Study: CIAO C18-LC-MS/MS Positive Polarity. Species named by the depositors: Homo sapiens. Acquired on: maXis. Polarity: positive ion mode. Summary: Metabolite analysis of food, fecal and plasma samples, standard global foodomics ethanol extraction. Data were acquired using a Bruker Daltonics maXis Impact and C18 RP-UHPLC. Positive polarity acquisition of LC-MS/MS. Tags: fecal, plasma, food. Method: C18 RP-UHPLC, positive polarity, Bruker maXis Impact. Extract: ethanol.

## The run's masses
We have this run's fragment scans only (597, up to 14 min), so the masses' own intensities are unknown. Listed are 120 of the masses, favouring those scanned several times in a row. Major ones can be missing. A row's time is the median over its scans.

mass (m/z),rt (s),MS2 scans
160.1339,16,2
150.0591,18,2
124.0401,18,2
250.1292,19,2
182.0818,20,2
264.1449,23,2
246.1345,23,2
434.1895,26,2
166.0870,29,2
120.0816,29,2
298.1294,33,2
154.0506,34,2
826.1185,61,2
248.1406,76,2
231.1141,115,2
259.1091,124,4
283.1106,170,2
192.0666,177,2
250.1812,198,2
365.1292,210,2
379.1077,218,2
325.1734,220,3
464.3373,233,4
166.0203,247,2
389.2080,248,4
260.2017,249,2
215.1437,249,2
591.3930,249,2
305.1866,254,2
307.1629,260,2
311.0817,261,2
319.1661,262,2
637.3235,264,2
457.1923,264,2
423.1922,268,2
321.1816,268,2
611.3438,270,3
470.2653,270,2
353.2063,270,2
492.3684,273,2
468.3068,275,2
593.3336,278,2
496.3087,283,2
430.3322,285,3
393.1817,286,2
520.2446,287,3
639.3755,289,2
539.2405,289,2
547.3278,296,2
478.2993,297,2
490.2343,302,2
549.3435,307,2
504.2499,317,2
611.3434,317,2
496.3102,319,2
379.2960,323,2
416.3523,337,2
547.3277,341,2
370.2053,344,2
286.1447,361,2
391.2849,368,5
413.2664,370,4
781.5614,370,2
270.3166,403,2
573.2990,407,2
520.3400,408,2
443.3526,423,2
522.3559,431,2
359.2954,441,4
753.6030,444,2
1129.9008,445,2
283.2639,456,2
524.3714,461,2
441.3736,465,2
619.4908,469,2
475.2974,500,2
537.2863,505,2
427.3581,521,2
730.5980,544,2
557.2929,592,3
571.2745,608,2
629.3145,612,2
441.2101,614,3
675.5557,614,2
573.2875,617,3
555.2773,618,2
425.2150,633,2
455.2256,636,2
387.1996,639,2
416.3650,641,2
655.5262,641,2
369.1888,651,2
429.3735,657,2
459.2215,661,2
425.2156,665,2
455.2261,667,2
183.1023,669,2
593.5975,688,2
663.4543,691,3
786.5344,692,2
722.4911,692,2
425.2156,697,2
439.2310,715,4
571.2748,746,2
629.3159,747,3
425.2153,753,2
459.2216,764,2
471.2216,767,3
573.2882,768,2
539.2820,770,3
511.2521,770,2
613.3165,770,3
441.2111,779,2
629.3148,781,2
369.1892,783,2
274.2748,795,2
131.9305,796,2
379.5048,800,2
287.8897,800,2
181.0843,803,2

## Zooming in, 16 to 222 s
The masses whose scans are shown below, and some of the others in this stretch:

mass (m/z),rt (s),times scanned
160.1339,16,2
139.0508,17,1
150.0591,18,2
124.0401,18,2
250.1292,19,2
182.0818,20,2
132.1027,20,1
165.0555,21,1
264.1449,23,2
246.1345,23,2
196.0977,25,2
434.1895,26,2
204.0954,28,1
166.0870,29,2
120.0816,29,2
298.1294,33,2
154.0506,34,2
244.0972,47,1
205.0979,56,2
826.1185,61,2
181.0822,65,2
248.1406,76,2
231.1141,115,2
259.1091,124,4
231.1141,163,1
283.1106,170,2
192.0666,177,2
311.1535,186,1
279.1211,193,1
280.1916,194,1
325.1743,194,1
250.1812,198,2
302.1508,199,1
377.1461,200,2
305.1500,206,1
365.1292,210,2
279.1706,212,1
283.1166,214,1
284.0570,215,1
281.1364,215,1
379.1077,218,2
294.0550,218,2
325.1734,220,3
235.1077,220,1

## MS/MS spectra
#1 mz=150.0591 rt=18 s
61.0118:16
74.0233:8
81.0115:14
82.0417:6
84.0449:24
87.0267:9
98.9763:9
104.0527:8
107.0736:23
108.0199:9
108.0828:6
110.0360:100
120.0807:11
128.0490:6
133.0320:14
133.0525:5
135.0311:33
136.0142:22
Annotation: Composition C5H12NO2S+; not identified further. Some main peaks are unassigned, so the spectrum may be mixed.

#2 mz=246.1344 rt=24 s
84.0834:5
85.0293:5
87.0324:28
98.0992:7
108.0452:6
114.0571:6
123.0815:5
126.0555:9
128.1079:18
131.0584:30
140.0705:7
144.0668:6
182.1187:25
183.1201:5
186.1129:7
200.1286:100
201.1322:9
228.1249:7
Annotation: Composition C11H20NO5+; not identified further. (p = 0.99). Likely class: Carboxylic acids and derivatives.
Chance of each structure for C11H19NO5 [M+H]+: CC(C)CC(C(=O)O)N1CC(O)CC1C(=O)O, p=0.12; not listed, p=0.88
Peak formulas, by exact mass: 85.0293 C4H5O2+; 108.0452 C6H6NO+; 126.0555 C6H8NO2+; 128.1079 C7H14NO+; 140.0705 C7H10NO2+; 144.0668 C6H10NO3+; 182.1187 C10H16NO2+ (CH2O2 + H2O lost); 186.1129 C9H16NO3+ (C2H4O2 lost); 200.1286 C10H18NO3+ (CH2O2 lost); 228.1249 C11H18NO4+ (H2O lost)

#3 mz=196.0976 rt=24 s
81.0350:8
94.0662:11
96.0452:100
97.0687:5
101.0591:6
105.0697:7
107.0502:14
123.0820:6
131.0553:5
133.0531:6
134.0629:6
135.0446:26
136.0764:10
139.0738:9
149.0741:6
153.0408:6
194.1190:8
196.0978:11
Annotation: C10H14NO3+; most likely C10H13NO3 as [M+H]+. No structure assigned. (p = 0.78).
Chance of each structure for C10H13NO3 [M+H]+: C=CC1C(O)NC=C2C(=O)OCCC21, p=0.15; not listed, p=0.85
Peak formulas, by exact mass: 94.0662 C6H8N+; 96.0452 C5H6NO+; 105.0697 C8H9+ (C2H5NO3 lost); 107.0502 C7H7O+ (C3H7NO2 lost); 135.0446 C8H7O2+ (C2H7NO lost); 136.0764 C8H10NO+ (C2H4O2 lost); 196.0978 C10H14NO3+ precursor

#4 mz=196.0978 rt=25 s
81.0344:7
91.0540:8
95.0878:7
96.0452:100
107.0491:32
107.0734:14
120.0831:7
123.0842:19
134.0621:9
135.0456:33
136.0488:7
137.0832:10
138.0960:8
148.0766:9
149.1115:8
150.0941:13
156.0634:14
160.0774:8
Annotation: C10H14NO3+; most likely C10H13NO3 as [M+H]+. No structure assigned. (p = 0.78).
Peak formulas, by exact mass: 81.0344 C5H5O+; 91.0540 C7H7+; 96.0452 C5H6NO+; 107.0491 C7H7O+ (C3H7NO2 lost); 107.0734 C7H9N+•; 135.0456 C8H7O2+ (C2H7NO lost); 148.0766 C9H10NO+ (CH4O2 lost); 160.0774 C10H10NO+ (2 H2O lost)

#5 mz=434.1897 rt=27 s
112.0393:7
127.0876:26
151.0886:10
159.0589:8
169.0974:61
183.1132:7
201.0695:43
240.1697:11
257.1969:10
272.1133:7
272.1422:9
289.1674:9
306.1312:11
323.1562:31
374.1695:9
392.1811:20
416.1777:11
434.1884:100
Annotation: C17H32N5O4S2+; most likely C17H31N5O4S2 as [M+H]+. No structure assigned. (p = 0.84).
Peak formulas, by exact mass: 112.0393 C5H6NO2+; 127.0876 C6H11N2O+; 159.0589 C6H11N2OS+; 169.0974 C8H13N2O2+; 183.1132 C9H15N2O2+; 201.0695 C8H13N2O2S+; 272.1422 C15H18N3O2+; 306.1312 C12H24N3O2S2+; 323.1562 C15H23N4O2S+; 374.1695 C15H28N5O2S2+ (C2H4O2 lost); 392.1811 C15H30N5O3S2+ (C2H2O lost); 434.1884 C17H32N5O4S2+ precursor

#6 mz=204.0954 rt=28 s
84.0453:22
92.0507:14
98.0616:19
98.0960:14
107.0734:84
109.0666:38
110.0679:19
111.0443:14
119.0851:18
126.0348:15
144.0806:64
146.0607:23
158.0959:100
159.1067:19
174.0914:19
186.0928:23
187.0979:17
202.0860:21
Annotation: Formula: undetermined. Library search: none.

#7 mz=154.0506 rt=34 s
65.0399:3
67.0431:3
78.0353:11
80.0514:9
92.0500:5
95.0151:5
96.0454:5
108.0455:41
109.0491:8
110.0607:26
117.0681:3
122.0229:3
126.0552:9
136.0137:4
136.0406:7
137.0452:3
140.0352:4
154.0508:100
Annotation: C7H8NO3+; most likely C7H7NO3 as [M+H]+. No structure assigned. (p = 0.97).
Chance of each structure for C7H7NO3 [M+H]+: 1-Methyl-6-oxo-1,6-dihydropyridine-3-carboxylic acid, Cn1cc(C(=O)O)ccc1=O, p=0.18; not listed, p=0.82
Peak formulas, by exact mass: 65.0399 C5H5+ (C2H3NO3 lost); 92.0500 C6H6N+ (CH2O3 lost); 96.0454 C5H6NO+ (C2H2O2 lost); 108.0455 C6H6NO+ (CH2O2 lost); 110.0607 C6H8NO+ (CO2 lost); 126.0552 C6H8NO2+ (CO lost); 136.0406 C7H6NO2+ (H2O lost); 140.0352 C6H6NO3+ (CH2 lost); 154.0508 C7H8NO3+ precursor

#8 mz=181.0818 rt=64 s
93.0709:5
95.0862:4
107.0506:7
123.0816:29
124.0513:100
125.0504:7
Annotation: Formula: undetermined. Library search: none.

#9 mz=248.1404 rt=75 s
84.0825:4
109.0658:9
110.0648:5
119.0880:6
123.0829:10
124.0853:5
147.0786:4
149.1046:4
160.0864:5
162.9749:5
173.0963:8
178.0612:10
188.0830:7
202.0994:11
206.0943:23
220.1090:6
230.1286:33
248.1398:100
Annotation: Mass differences fit C2H4 to 220.1090, C3H6 to 206.0943, C2H6O to 202.0994. By mass alone: 109.0658 C7H9O+. Formula: undetermined. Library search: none.

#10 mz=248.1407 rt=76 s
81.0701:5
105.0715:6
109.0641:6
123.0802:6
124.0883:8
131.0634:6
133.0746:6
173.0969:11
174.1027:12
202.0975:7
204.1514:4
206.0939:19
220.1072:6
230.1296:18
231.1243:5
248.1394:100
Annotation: Ion formula probably C13H18N3O2+. (p = 0.64).
Peak formulas, by exact mass: 81.0701 C6H9+; 105.0715 C8H9+; 109.0641 C5H7N3+•; 124.0883 C6H10N3+; 173.0969 C12H13O+ (CH5N3O lost); 174.1027 C10H12N3+ (C3H6O2 lost); 202.0975 C11H12N3O+ (C2H6O lost); 204.1514 C12H18N3+ (CO2 lost); 206.0939 C10H12N3O2+ (C3H6 lost); 230.1296 C13H16N3O+ (H2O lost); 248.1394 C13H18N3O2+ precursor

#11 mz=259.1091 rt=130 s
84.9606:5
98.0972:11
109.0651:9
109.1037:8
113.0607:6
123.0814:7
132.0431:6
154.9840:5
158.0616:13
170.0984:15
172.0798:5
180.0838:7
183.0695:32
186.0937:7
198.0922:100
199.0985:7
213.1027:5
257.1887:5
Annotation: C14H15N2O3+; most likely C14H14N2O3 as [M+H]+. No structure assigned. (p = 0.95).
Chance of each structure for C14H14N2O3 [M+H]+: O=C(O)c1nc2ccccc2c(O)c1C1CCCN1, p=0.10; not listed, p=0.90
Peak formulas, by exact mass: 109.0651 C7H9O+; 113.0607 C6H9O2+; 158.0616 C10H8NO+; 170.0984 C12H12N+ (C2H3NO3 lost); 183.0695 C12H9NO+•; 198.0922 C13H12NO+ (CH3NO2 lost); 213.1027 C13H13N2O+ (CH2O2 lost)

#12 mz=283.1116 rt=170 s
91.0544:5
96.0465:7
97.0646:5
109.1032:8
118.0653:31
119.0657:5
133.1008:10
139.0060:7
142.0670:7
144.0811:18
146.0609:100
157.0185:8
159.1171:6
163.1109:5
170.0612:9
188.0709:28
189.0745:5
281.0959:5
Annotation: By mass alone: 159.1171 C12H15+, 144.0811 C10H10N+, 118.0653 C8H8N+, 91.0544 C7H7+. Tentative formulas, best first: C13H19N2O3S+ 0.49. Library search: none.

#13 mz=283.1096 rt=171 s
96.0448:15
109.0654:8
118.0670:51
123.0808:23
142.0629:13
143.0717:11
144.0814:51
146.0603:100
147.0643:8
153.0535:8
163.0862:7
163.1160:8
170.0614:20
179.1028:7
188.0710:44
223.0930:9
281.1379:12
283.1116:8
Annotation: Composition C16H15N2O3+; not identified further. (p = 0.94).
Chance of each structure for C16H15N2O3 [M]+: O=C(O)C(Cc1c[nH]c2ccccc12)[n+]1cccc(O)c1 (in silico), p=0.23; not listed, p=0.77
Peak formulas, by exact mass: 96.0448 C5H6NO+; 109.0654 C7H9O+; 144.0814 C10H10N+; 146.0603 C9H8NO+; 170.0614 C11H8NO+; 188.0710 C11H10NO2+ (C5H5NO lost); 283.1116 C16H15N2O3+ precursor

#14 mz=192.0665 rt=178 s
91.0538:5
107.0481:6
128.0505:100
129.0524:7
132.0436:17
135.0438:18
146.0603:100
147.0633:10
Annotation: Level 2: (2-oxo-2,3-dihydro-1H-indol-3-yl)acetic acid | C10H9NO3 | [M+H]+ | O=C(O)CC1C(O)=Nc2ccccc21.
Peak formulas, by exact mass: 91.0538 C7H7+ benzyl/tropylium; 128.0505 C9H6N+ (CH2O2 + H2O lost); 146.0603 C9H8NO+ (CH2O2 lost)

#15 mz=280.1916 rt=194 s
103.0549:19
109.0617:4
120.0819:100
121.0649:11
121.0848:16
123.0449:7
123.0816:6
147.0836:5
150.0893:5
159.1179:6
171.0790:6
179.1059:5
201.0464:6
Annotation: C16H26NO3+; most likely C16H25NO3 as [M+H]+. No structure assigned. (p = 0.88).
Peak formulas, by exact mass: 103.0549 C8H7+; 120.0819 C8H10N+; 121.0649 C8H9O+; 159.1179 C12H15+

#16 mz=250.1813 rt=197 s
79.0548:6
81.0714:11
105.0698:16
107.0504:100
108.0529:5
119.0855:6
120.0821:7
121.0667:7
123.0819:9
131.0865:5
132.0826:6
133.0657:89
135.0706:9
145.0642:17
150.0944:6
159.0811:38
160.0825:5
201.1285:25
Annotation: N,O-Didesvenlafaxine, C15H23NO2, [M+H]+, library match (level 2). SMILES CNCC(c1ccc(O)cc1)C1(O)CCCCC1.
Peak formulas, by exact mass: 79.0548 C6H7+; 105.0698 C8H9+; 107.0504 C7H7O+; 133.0657 C9H9O+; 201.1285 C14H17O+

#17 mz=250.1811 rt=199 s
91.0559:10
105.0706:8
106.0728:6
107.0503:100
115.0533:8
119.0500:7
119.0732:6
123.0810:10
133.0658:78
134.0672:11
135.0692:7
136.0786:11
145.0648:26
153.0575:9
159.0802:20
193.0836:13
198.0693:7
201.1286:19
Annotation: Composition C15H24NO2+; not identified further. (p = 1.00).
Peak formulas, by exact mass: 105.0706 C8H9+; 107.0503 C7H7O+; 119.0500 C8H7O+; 133.0658 C9H9O+; 201.1286 C14H17O+

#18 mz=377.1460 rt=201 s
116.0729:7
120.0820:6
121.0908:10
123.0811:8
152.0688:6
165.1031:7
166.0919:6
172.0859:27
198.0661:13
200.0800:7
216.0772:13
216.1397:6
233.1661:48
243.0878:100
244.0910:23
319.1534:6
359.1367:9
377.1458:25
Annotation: Likely Riboflavin, Cc1cc2nc3c(=O)[nH]c(=O)nc-3n(CC(O)C(O)C(O)CO)c2cc1C (C17H20N4O6, [M+H]+). (p = 0.89).
Chance of each structure for C17H20N4O6 [M+H]+: Riboflavin, Cc1cc2nc3c(=O)[nH]c(=O)nc-3n(CC(O)C(O)C(O)CO)c2cc1C, p=0.89; not listed, p=0.11
Peak formulas, by exact mass: 120.0820 C8H10N+; 165.1031 C9H13N2O+; 198.0661 C11H8N3O+; 216.0772 C11H10N3O2+; 216.1397 C14H18NO+; 233.1661 C14H21N2O+; 359.1367 C17H19N4O5+ (H2O lost); 377.1458 C17H21N4O6+ precursor

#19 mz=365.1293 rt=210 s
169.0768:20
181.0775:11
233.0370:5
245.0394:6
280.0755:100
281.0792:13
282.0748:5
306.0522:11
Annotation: C16H20N4O4S, seen as [M+H]+. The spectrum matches Hydroxytorasemide, CC(C)NC(=O)NS(=O)(=O)c1cnccc1Nc1cccc(CO)c1 (MSI level 2).
Peak formulas, by exact mass: 181.0775 C12H9N2+; 245.0394 C12H9N2O2S+; 280.0755 C12H14N3O3S+ (piece *NS(=O)(=O)c1cnccc1Nc1cccc(CO)c1)

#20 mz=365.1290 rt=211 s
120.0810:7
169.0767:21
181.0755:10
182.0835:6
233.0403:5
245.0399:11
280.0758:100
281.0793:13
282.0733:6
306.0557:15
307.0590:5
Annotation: [M+H]+ of C16H20N4O4S. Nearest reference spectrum Hydroxytorasemide, CC(C)NC(=O)NS(=O)(=O)c1cnccc1Nc1cccc(CO)c1; the fit is partial, so an isomer is as likely.
Peak formulas, by exact mass: 181.0755 C4H13N4O2S+; 233.0403 C11H9N2O2S+; 245.0399 C12H9N2O2S+; 280.0758 C12H14N3O3S+ (C4H7NO lost); 306.0557 C13H12N3O4S+ (C3H9N lost)

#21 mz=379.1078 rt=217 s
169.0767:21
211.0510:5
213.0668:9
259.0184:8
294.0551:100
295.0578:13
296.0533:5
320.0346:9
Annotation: [M+H]+ of Torasemidecarboxylic acid (C16H18N4O5S); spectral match. O=S(=O)(NC(=O)NC(C)C)c1cnccc1Nc1cccc(C(=O)O)c1.
Peak formulas, by exact mass: 259.0184 C12H7N2O3S+; 294.0551 C12H12N3O4S+ (piece *NS(=O)(=O)c1cnccc1Nc1cccc(C(=O)O)c1); 320.0346 C13H10N3O5S+ (piece *C(=O)NS(=O)(=O)c1cnccc1Nc1cccc(C(=O)O)c1)

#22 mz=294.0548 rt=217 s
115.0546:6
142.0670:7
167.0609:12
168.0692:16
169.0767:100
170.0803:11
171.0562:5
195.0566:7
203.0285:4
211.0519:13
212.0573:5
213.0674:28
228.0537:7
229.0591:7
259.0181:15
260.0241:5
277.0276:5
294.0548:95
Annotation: C12H12N3O4S+; most likely C12H11N3O4S as [M+H]+. No structure assigned. (p = 0.98).
Chance of each structure for C12H11N3O4S [M+H]+: NS(=O)(=O)c1cnccc1Nc1cccc(C(=O)O)c1 (in silico), p=0.08; NS(=O)(=O)c1cccnc1Nc1ccc(C(=O)O)cc1 (in silico), p=0.07; not listed, p=0.85
Peak formulas, by exact mass: 115.0546 C9H7+; 167.0609 C11H7N2+; 168.0692 C11H8N2+•; 169.0767 C11H9N2+; 171.0562 C10H7N2O+; 195.0566 C12H7N2O+; 203.0285 C10H7N2OS+ (C2H5NO3 lost); 211.0519 C12H7N2O2+; 213.0674 C12H9N2O2+ (H3NO2S lost); 259.0181 C12H7N2O3S+ (H2O + NH3 lost); 277.0276 C12H9N2O4S+ (NH3 lost); 294.0548 C12H12N3O4S+ precursor

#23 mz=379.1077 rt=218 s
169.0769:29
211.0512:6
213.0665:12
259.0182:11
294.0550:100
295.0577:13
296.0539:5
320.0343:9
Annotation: [M+H]+ of Torasemidecarboxylic acid (C16H18N4O5S); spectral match. C(=O)(NC(C)C)NS(=O)(=O)c1cnccc1Nc1cccc(C(=O)O)c1.
Peak formulas, by exact mass: 259.0182 C12H7N2O3S+; 294.0550 C12H12N3O4S+ (piece *NS(=O)(=O)c1cnccc1Nc1cccc(C(=O)O)c1); 320.0343 C13H10N3O5S+ (piece *C(=O)NS(=O)(=O)c1cnccc1Nc1cccc(C(=O)O)c1)

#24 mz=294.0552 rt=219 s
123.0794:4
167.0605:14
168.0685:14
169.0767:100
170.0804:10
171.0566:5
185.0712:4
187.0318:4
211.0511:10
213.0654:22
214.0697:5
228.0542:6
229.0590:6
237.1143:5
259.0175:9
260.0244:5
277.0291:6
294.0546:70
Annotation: C12H12N3O4S+; most likely C12H11N3O4S as [M+H]+. No structure assigned. (p = 0.97). Likely class: Pyridines and derivatives.
Chance of each structure for C12H11N3O4S [M+H]+: NS(=O)(=O)c1cnccc1Nc1cccc(C(=O)O)c1 (in silico), p=0.08; NS(=O)(=O)c1cccnc1Nc1ccc(C(=O)O)cc1 (in silico), p=0.07; not listed, p=0.85
Peak formulas, by exact mass: 167.0605 C11H7N2+; 168.0685 C11H8N2+•; 169.0767 C11H9N2+; 171.0566 C10H7N2O+; 185.0712 C11H9N2O+; 211.0511 C12H7N2O2+; 259.0175 C12H7N2O3S+ (H2O + NH3 lost); 277.0291 C12H9N2O4S+ (NH3 lost); 294.0546 C12H12N3O4S+ precursor

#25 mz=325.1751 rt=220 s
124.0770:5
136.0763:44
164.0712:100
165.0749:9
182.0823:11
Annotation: Ion formula probably C16H25N2O5+. This spectrum alone may not be enough to confirm it. (p = 0.66).
Peak formulas, by exact mass: 124.0770 C7H10NO+; 136.0763 C8H10NO+; 164.0712 C9H10NO2+; 182.0823 C9H12NO3+

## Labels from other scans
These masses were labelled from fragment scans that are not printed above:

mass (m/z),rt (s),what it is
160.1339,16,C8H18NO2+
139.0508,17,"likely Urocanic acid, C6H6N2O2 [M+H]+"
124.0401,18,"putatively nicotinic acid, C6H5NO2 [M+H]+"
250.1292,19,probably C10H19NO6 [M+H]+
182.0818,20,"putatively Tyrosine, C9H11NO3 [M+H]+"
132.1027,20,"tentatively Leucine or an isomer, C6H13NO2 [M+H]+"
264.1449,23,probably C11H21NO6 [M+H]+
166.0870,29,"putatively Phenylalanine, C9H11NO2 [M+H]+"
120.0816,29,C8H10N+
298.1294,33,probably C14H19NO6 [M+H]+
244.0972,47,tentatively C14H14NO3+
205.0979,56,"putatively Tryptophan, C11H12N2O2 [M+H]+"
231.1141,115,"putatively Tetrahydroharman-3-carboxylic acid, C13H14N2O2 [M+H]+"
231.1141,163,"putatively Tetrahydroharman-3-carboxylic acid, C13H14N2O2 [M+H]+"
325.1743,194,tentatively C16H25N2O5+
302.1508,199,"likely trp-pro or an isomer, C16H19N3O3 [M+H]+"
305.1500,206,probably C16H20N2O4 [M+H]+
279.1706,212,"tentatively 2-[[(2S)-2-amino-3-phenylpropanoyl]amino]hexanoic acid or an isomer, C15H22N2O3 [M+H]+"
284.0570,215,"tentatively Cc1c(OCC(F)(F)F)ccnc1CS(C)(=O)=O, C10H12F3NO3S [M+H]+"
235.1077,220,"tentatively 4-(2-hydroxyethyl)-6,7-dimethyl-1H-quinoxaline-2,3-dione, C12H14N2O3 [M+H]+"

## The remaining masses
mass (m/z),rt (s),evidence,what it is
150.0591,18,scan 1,probably C5H12NO2S+ (the spectrum may be mixed)
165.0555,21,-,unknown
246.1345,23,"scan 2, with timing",probably [M+H-H2O]+ of the molecule that gives 264.1449 (C11H21NO6)
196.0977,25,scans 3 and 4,probably C10H13NO3 [M+H]+
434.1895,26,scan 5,probably C17H31N5O4S2 [M+H]+
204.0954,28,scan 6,unknown
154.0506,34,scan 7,probably C7H7NO3 [M+H]+
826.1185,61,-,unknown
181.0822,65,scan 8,unknown
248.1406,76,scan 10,tentatively C13H18N3O2+
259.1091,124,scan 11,probably C14H14N2O3 [M+H]+
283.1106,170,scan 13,C16H15N2O3+
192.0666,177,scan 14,"putatively (2-oxo-2,3-dihydro-1H-indol-3-yl)acetic acid, C10H9NO3 [M+H]+"
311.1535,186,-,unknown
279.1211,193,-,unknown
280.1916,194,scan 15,probably C16H25NO3 [M+H]+
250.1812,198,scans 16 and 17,"putatively N,O-Didesvenlafaxine, C15H23NO2 [M+H]+"
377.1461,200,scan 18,"likely Riboflavin, C17H20N4O6 [M+H]+"
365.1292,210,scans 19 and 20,"putatively Hydroxytorasemide, C16H20N4O4S [M+H]+"
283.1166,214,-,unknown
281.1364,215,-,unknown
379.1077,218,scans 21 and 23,"putatively Torasemidecarboxylic acid, C16H18N4O5S [M+H]+"
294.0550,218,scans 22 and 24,probably C12H11N3O4S [M+H]+
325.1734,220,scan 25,tentatively C16H25N2O5+

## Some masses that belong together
- At 23 s, 2 masses probably come from one molecule, C11H21NO6: 264.1449 [M+H]+ and 246.1345 [M+H-H2O]+.